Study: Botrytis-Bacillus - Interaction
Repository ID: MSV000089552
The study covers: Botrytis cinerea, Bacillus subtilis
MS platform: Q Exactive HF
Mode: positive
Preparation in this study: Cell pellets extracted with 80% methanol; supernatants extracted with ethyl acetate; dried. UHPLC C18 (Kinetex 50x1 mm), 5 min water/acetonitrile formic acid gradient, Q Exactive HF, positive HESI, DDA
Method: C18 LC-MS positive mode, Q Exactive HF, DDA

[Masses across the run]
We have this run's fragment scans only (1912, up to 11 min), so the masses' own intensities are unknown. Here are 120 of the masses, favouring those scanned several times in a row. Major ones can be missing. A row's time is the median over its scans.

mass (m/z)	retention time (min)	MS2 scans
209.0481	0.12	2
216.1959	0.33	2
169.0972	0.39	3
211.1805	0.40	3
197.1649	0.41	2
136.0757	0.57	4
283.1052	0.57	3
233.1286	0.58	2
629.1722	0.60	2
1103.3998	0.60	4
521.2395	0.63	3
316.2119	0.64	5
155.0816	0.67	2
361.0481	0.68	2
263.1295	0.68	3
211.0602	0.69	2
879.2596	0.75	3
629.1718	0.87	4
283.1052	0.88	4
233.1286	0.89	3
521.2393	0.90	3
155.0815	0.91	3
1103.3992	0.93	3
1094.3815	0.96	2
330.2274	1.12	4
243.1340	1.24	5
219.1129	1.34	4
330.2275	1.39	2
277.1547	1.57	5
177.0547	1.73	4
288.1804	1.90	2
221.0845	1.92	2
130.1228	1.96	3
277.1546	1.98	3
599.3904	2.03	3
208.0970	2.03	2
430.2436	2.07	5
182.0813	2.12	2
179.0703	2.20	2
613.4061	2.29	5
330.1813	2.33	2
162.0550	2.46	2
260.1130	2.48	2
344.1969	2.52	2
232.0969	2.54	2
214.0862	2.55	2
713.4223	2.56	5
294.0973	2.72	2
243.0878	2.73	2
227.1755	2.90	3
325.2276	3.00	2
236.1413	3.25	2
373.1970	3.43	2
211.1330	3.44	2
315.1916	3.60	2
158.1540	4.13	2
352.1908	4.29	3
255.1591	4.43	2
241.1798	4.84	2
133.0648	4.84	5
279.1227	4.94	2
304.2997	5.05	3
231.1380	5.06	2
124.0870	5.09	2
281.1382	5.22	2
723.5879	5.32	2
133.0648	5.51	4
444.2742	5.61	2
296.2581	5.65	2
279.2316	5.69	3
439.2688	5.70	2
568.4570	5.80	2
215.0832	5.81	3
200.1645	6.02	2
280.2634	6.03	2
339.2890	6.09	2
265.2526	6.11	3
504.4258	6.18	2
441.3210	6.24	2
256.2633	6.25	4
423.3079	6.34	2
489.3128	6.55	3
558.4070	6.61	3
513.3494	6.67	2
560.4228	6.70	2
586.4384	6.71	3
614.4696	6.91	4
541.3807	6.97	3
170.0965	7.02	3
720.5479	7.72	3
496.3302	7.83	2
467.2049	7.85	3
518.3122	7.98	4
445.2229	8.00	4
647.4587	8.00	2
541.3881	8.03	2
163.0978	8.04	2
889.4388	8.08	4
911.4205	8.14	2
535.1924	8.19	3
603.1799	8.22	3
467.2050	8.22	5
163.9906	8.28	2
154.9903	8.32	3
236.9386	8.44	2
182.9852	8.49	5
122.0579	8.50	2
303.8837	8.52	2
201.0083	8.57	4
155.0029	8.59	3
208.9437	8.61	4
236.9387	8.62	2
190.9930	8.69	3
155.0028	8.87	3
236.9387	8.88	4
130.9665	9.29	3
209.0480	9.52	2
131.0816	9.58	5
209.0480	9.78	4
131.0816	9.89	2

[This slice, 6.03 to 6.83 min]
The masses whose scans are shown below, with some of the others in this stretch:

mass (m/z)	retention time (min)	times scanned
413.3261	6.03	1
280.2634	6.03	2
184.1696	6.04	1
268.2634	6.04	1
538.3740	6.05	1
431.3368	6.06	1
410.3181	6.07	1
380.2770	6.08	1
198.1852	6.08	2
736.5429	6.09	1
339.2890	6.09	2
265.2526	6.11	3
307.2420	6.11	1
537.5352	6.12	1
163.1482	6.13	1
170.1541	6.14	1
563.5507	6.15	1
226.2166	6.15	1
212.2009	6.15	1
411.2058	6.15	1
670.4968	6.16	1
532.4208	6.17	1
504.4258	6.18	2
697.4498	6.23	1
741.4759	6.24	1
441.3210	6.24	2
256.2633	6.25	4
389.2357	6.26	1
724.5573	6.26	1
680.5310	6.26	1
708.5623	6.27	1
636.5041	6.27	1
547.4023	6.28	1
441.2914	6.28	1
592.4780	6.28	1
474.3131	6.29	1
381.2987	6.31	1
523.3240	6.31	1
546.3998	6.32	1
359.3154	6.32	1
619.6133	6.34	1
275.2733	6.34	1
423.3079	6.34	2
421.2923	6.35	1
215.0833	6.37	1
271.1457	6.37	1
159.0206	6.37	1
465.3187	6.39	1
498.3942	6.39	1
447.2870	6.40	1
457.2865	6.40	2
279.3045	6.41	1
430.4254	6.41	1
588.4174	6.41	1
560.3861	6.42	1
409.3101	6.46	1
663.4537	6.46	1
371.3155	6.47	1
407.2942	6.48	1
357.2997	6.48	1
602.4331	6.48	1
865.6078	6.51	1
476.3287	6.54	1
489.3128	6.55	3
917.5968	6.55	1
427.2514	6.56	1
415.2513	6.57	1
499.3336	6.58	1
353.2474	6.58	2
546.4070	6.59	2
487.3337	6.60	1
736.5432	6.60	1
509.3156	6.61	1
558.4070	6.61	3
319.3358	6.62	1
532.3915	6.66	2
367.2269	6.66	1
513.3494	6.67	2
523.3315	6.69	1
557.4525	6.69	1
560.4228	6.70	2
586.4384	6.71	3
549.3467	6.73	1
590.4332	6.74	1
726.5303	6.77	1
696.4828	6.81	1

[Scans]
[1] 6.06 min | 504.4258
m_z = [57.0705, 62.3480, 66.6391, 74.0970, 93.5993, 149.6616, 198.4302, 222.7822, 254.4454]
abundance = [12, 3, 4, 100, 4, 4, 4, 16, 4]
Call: Ion formula probably C28H58NO6+.
Peak formulas, by exact mass: 74.0970 C4H12N+; 57.0705 C4H9+

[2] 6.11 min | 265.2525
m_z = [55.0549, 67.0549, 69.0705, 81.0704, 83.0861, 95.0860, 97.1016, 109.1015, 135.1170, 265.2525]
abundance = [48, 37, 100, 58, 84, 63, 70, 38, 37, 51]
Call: Composition C18H33O+; not identified further. Class: Fatty Acyls.
Peak formulas, by exact mass: 265.2525 C18H33O+ (precursor); 135.1170 C10H15+; 109.1015 C8H13+; 97.1016 C7H13+; 95.0860 C7H11+; 83.0861 C6H11+; 81.0704 C6H9+; 69.0705 C5H9+; 67.0549 C5H7+; 55.0549 C4H7+

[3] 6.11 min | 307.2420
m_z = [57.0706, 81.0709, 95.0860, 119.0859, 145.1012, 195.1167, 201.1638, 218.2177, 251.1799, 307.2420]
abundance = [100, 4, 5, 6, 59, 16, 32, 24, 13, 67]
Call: Composition C23H31+; not identified further.
Peak formulas, by exact mass: 307.2420 C23H31+ (precursor); 251.1799 C19H23+; 201.1638 C15H21+; 195.1167 C15H15+; 145.1012 C11H13+; 119.0859 C9H11+; 95.0860 C7H11+; 57.0706 C4H9+

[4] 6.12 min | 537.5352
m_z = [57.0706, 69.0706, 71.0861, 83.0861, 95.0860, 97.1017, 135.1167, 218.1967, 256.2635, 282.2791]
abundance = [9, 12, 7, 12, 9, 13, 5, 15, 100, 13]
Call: Composition C34H69N2O2+; not identified further. Class: Fatty Acyls.
Peak formulas, by exact mass: 282.2791 C18H36NO+; 256.2635 C16H34NO+; 135.1167 C10H15+; 97.1017 C7H13+; 95.0860 C7H11+; 83.0861 C6H11+; 71.0861 C5H11+; 69.0706 C5H9+; 57.0706 C4H9+

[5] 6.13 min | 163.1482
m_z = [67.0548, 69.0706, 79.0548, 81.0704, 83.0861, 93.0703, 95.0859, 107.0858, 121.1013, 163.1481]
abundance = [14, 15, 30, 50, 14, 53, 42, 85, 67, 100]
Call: Composition C12H19+; not identified further.
Peak formulas, by exact mass: 163.1481 C12H19+ (precursor); 121.1013 C9H13+; 107.0858 C8H11+; 95.0859 C7H11+; 93.0703 C7H9+; 83.0861 C6H11+; 81.0704 C6H9+; 79.0548 C6H7+; 69.0706 C5H9+; 67.0548 C5H7+

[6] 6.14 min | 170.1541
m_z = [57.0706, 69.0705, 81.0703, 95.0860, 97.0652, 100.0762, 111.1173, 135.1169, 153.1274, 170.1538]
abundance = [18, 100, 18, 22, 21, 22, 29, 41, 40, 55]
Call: Composition C10H20NO+; not identified further.
Peak formulas, by exact mass: 170.1538 C10H20NO+ (precursor); 153.1274 C10H17O+; 135.1169 C10H15+; 111.1173 C8H15+; 100.0762 C5H10NO+; 97.0652 C6H9O+; 95.0860 C7H11+; 81.0703 C6H9+; 69.0705 C5H9+; 57.0706 C4H9+

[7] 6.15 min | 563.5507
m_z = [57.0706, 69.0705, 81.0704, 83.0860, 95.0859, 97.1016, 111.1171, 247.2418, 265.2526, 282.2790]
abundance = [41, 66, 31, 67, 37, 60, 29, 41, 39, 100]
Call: Composition C36H71N2O2+; not identified further. Class: Fatty Acyls.
Peak formulas, by exact mass: 282.2790 C18H36NO+; 265.2526 C18H33O+; 247.2418 C18H31+; 111.1171 C8H15+; 97.1016 C7H13+; 95.0859 C7H11+; 83.0860 C6H11+; 81.0704 C6H9+; 69.0705 C5H9+; 57.0706 C4H9+

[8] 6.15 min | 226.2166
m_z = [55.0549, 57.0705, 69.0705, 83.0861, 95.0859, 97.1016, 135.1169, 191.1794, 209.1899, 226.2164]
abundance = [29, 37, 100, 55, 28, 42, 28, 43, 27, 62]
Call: Level 3: related to FA 18:1 amide, with -C4H8 (-56.0626 Da). Likely C14H27NO, observed as [M+H]+. Most simply C4H8 fewer (shorter chain), position undetermined.
Peak formulas, by exact mass: 226.2164 C14H28NO+ (precursor); 209.1899 C14H25O+; 191.1794 C14H23+; 97.1016 C7H13+; 95.0859 C7H11+; 83.0861 C6H11+; 69.0705 C5H9+; 57.0705 C4H9+; 55.0549 C4H7+

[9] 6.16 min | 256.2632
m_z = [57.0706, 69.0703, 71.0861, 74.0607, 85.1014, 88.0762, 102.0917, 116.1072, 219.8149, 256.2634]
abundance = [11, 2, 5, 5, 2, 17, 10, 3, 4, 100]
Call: Likely Palmitamide, CCCCCCCCCCCCCCCC(N)=O or a close isomer (C16H33NO, [M+H]+). Class: Fatty Acyls.
Peak formulas, by exact mass: 256.2634 C16H34NO+ (precursor); 116.1072 C6H14NO+; 102.0917 C5H12NO+; 88.0762 C4H10NO+; 85.1014 C6H13+; 74.0607 C3H8NO+; 71.0861 C5H11+; 69.0703 C5H9+; 57.0706 C4H9+

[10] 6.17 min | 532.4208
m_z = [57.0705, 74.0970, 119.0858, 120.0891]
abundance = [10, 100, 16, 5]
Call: Formula candidates: C29H58NO7+ 0.86. Assuming C29H58NO7+: fragment formulas: 119.0858 C9H11+, 57.0705 C4H9+.

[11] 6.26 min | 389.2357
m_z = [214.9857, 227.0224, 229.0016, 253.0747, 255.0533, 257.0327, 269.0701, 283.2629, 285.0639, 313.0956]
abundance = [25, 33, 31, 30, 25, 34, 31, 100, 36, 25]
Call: Unassigned.

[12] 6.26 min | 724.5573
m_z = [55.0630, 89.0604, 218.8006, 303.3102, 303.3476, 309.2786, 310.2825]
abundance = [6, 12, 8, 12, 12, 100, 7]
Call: Ion formula probably C38H78NO11+. Another ion of the same compound would help confirm this.
Peak formulas, by exact mass: 309.2786 C20H37O2+

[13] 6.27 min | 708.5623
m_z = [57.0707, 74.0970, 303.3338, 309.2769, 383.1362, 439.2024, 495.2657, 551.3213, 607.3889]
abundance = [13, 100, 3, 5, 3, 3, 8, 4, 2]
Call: Formula candidates: C38H78NO10+ 0.12. Low-mass fragments fit 74.0970 C4H12N+.

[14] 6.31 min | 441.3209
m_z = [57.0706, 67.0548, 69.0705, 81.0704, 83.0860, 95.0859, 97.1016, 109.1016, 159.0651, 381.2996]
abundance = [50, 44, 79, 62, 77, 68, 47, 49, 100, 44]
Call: Likely formula C25H44O6 ([M+H]+, ion C25H45O6+). Class: Glycerolipids.
Peak formulas, by exact mass: 381.2996 C23H41O4+; 159.0651 C7H11O4+; 109.1016 C8H13+; 97.1016 C7H13+; 95.0859 C7H11+; 83.0860 C6H11+; 81.0704 C6H9+; 69.0705 C5H9+; 67.0548 C5H7+; 57.0706 C4H9+

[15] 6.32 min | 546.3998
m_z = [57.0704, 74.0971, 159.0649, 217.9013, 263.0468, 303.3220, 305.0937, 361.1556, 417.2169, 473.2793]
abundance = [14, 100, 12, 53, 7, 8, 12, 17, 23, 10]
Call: Low-mass fragments fit 74.0971 C4H12N+, 57.0704 C4H9+.

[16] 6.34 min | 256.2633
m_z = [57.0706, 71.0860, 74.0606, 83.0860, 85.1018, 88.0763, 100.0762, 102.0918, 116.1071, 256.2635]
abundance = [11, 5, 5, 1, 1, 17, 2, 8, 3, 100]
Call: Likely Palmitamide, CCCCCCCCCCCCCCCC(N)=O or a close isomer (C16H33NO, [M+H]+). Class: Fatty Acyls.
Peak formulas, by exact mass: 256.2635 C16H34NO+ (precursor); 116.1071 C6H14NO+; 102.0918 C5H12NO+; 100.0762 C5H10NO+; 88.0763 C4H10NO+; 85.1018 C6H13+; 83.0860 C6H11+; 74.0606 C3H8NO+; 71.0860 C5H11+; 57.0706 C4H9+

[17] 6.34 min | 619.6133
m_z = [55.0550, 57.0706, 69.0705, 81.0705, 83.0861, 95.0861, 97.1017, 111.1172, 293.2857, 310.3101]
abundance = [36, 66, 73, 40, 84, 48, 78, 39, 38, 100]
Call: Composition C40H79N2O2+; not identified further.
Peak formulas, by exact mass: 111.1172 C8H15+; 97.1017 C7H13+; 95.0861 C7H11+; 83.0861 C6H11+; 81.0705 C6H9+; 69.0705 C5H9+; 57.0706 C4H9+; 55.0550 C4H7+

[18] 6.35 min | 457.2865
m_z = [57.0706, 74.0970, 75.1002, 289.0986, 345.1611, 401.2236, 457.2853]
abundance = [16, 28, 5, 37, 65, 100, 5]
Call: Ion formula probably C28H42O3P+.

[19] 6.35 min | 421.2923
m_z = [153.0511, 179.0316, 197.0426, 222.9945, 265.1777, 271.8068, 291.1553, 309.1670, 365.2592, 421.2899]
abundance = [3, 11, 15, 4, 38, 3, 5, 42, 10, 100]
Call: Formula candidates: C23H42NaO5+ 0.10.

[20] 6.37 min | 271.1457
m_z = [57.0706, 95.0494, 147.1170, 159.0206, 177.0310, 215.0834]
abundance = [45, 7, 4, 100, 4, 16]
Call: Likely formula C14H23O3P ([M+H]+, ion C14H24O3P+). Class: Benzene and substituted derivatives.
Candidates for C14H23O3P [M+H]+, with the chance of each: 0.36 (2,4-ditert-butylphenyl) dihydrogen phosphite, CC(C)(C)c1ccc(OP(O)O)c(C(C)(C)C)c1; 0.64 none of these
Peak formulas, by exact mass: 215.0834 C10H16O3P+; 159.0206 C6H8O3P+; 57.0706 C4H9+

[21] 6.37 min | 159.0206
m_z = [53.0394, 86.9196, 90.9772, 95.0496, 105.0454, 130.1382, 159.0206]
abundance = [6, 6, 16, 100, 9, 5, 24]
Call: Ion formula probably C6H8O3P+. May be an in-source fragment.

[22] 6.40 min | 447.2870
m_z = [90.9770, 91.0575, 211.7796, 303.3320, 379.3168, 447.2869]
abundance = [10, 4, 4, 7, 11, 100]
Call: Composition C28H40NaO3+; not identified further. Another ion of the same compound would help confirm this.

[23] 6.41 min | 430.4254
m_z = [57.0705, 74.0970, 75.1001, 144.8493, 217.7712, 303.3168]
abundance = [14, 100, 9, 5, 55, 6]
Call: Low-mass fragments fit 74.0970 C4H12N+, 57.0705 C4H9+.

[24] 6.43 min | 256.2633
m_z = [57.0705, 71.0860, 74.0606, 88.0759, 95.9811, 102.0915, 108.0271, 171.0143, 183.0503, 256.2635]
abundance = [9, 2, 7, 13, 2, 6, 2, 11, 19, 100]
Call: Likely formula C16H33NO ([M+H]+, ion C16H34NO+).

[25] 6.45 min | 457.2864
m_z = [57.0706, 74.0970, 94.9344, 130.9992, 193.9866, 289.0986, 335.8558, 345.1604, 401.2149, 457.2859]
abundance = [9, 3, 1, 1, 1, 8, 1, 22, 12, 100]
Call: Ion formula probably C28H42O3P+. A better scan would help confirm this.

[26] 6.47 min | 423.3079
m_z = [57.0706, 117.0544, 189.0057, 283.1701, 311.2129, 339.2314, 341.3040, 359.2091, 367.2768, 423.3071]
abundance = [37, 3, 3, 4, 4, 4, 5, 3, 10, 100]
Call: Low-mass fragments fit 117.0544 C5H9O3+.

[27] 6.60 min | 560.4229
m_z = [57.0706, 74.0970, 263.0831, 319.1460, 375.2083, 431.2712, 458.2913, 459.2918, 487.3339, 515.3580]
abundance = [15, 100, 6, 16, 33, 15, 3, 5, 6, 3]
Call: Formula candidates: C34H59NO3P+ 0.24. Low-mass fragments fit 74.0970 C4H12N+.

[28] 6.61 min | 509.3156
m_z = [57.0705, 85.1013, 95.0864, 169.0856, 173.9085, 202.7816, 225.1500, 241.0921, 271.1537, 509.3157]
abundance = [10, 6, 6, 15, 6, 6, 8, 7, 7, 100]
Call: Composition C30H47NaO3P+; not identified further. Another ion of the same compound would help confirm this.

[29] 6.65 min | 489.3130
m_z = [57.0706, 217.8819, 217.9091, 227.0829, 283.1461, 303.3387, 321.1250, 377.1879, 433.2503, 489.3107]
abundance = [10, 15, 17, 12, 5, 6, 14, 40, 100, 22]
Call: Likely formula C29H45O4P ([M+H]+, ion C29H46O4P+).
Candidates for C29H45O4P [M+H]+, with the chance of each: 0.25 bis(2,4-ditert-butylphenyl) methyl phosphate, COP(=O)(Oc1ccc(C(C)(C)C)cc1C(C)(C)C)Oc1ccc(C(C)(C)C)cc1C(C)(C)C; 0.04 COP(O)Oc1c(-c2cc(C(C)(C)C)cc(C(C)(C)C)c2O)cc(C(C)(C)C)cc1C(C)(C)C; 0.71 none of these
Peak formulas, by exact mass: 489.3107 C29H46O4P+ (precursor); 433.2503 C25H38O4P+; 377.1879 C21H30O4P+; 321.1250 C17H22O4P+; 283.1461 C15H24O3P+; 227.0829 C11H16O3P+; 57.0706 C4H9+

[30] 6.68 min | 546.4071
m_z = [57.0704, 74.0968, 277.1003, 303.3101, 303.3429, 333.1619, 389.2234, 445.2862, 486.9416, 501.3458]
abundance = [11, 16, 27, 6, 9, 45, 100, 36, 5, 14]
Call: Low-mass fragments fit 74.0968 C4H12N+, 57.0704 C4H9+.

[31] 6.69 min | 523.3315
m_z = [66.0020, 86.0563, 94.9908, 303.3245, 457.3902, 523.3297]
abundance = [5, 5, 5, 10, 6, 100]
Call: Ion formula probably C31H49NaO3P+. Another ion of the same compound would help confirm this.

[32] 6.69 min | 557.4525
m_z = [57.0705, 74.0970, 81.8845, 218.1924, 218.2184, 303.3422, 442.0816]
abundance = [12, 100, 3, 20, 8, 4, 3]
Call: Formula candidates: C31H61N2O6+ 0.46. Low-mass fragments fit 74.0970 C4H12N+, 57.0705 C4H9+.

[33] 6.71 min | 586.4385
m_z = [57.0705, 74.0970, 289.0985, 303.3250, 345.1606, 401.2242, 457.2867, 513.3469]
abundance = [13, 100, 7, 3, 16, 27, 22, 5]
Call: Low-mass fragments fit 74.0970 C4H12N+, 57.0705 C4H9+.

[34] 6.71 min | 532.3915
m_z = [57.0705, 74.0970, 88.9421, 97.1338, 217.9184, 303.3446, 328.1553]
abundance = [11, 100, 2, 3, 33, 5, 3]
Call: Ion formula probably C32H55NO3P+. Class: Benzene and substituted derivatives. A better scan would help confirm this.
Peak formulas, by exact mass: 57.0705 C4H9+

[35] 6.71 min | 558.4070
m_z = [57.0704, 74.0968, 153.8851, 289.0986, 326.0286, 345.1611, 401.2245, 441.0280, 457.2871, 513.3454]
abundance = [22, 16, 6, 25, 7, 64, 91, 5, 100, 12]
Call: Formula candidates: C34H57NO3P+ 0.23. Low-mass fragments fit 74.0968 C4H12N+, 57.0704 C4H9+.

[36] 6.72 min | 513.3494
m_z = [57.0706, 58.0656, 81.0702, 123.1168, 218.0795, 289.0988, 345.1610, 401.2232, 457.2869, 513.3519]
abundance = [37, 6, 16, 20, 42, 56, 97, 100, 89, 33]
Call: Ion formula probably C32H50O3P+.

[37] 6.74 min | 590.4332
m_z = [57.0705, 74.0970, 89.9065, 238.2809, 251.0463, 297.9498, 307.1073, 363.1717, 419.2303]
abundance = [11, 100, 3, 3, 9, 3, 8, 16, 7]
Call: Low-mass fragments fit 74.0970 C4H12N+, 57.0705 C4H9+.

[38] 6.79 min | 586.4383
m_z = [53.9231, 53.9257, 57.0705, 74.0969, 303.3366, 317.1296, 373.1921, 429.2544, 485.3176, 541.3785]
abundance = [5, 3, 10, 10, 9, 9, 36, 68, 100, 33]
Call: Low-mass fragments fit 74.0969 C4H12N+, 57.0705 C4H9+.

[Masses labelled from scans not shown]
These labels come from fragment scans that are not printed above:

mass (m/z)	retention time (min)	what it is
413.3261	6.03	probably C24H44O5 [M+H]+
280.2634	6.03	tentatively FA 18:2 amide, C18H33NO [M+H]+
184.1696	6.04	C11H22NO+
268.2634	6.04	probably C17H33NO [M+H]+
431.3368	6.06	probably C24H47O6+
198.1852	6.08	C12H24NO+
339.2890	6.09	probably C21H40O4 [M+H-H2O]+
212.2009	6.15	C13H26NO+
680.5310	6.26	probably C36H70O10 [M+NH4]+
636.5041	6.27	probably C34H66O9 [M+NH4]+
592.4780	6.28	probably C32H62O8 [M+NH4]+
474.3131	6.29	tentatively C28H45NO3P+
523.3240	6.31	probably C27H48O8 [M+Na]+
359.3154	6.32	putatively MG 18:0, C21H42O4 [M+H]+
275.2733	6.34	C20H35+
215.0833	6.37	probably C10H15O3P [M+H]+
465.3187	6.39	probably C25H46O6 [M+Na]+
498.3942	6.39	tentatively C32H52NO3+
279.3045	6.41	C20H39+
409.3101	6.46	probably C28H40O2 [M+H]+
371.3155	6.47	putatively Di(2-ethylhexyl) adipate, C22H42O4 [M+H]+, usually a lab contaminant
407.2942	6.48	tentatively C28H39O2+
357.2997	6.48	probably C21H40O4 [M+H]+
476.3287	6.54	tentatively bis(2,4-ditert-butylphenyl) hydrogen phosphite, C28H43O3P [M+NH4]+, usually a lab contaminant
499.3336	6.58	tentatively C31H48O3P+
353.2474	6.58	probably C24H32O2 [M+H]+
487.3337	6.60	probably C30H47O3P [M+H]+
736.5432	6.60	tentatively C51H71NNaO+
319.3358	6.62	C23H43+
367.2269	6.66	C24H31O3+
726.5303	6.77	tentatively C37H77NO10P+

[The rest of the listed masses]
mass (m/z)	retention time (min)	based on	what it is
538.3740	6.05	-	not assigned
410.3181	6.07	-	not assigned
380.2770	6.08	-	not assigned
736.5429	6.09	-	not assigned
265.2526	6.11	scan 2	C18H33O+
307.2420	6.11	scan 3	C23H31+
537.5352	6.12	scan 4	C34H69N2O2+
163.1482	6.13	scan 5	C12H19+
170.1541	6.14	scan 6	C10H20NO+
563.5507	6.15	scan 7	C36H71N2O2+
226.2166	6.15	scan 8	probably C14H27NO [M+H]+
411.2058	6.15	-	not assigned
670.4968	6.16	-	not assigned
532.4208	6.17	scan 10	not assigned
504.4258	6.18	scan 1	tentatively C28H58NO6+
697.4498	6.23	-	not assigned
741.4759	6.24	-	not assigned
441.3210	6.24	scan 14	probably C25H44O6 [M+H]+
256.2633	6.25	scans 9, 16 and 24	likely Palmitamide or an isomer, C16H33NO [M+H]+, usually a lab contaminant
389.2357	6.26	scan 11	not assigned
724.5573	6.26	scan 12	tentatively C38H78NO11+
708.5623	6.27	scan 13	not assigned
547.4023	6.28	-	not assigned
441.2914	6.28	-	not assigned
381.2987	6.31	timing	probably [M+Na]+ of the molecule that gives 359.3154 (putatively MG 18:0)
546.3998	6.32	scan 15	not assigned
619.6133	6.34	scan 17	C40H79N2O2+
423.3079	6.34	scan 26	not assigned
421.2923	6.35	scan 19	not assigned
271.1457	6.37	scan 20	probably C14H23O3P [M+H]+
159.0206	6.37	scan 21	tentatively C6H8O3P+
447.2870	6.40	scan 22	probably C28H40NaO3+
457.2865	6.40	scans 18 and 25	tentatively C28H42O3P+
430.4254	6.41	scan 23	not assigned
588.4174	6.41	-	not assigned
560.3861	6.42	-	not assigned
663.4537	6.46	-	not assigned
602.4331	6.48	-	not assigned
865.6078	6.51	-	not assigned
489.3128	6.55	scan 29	probably C29H45O4P [M+H]+
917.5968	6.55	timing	probably [2M+H]+ of the molecule that gives 476.3287 (C28H43O3P), usually a lab contaminant
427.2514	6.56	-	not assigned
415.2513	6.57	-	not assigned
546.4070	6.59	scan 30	not assigned
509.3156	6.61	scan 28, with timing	probably [M+Na]+ of the molecule that gives 487.3337 (C30H47O3P)
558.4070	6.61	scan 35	not assigned
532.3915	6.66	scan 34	tentatively C32H55NO3P+
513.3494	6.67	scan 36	tentatively C32H50O3P+
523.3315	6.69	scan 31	tentatively C31H49NaO3P+
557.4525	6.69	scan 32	not assigned
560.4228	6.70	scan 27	not assigned
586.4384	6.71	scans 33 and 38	not assigned
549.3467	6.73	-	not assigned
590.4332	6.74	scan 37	not assigned
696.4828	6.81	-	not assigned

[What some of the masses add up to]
- At 6.32 min, 2 masses probably come from one molecule, putatively MG 18:0 (C21H42O4): 359.3154 [M+H]+ and 381.2987 [M+Na]+.
- At 6.54 min, 2 masses probably come from one molecule, tentatively bis(2,4-ditert-butylphenyl) hydrogen phosphite (C28H43O3P), usually a lab contaminant: 476.3287 [M+NH4]+ and 917.5968 [2M+H]+.
- At 6.60 min, 2 masses probably come from one molecule, C30H47O3P: 487.3337 [M+H]+ and 509.3156 [M+Na]+.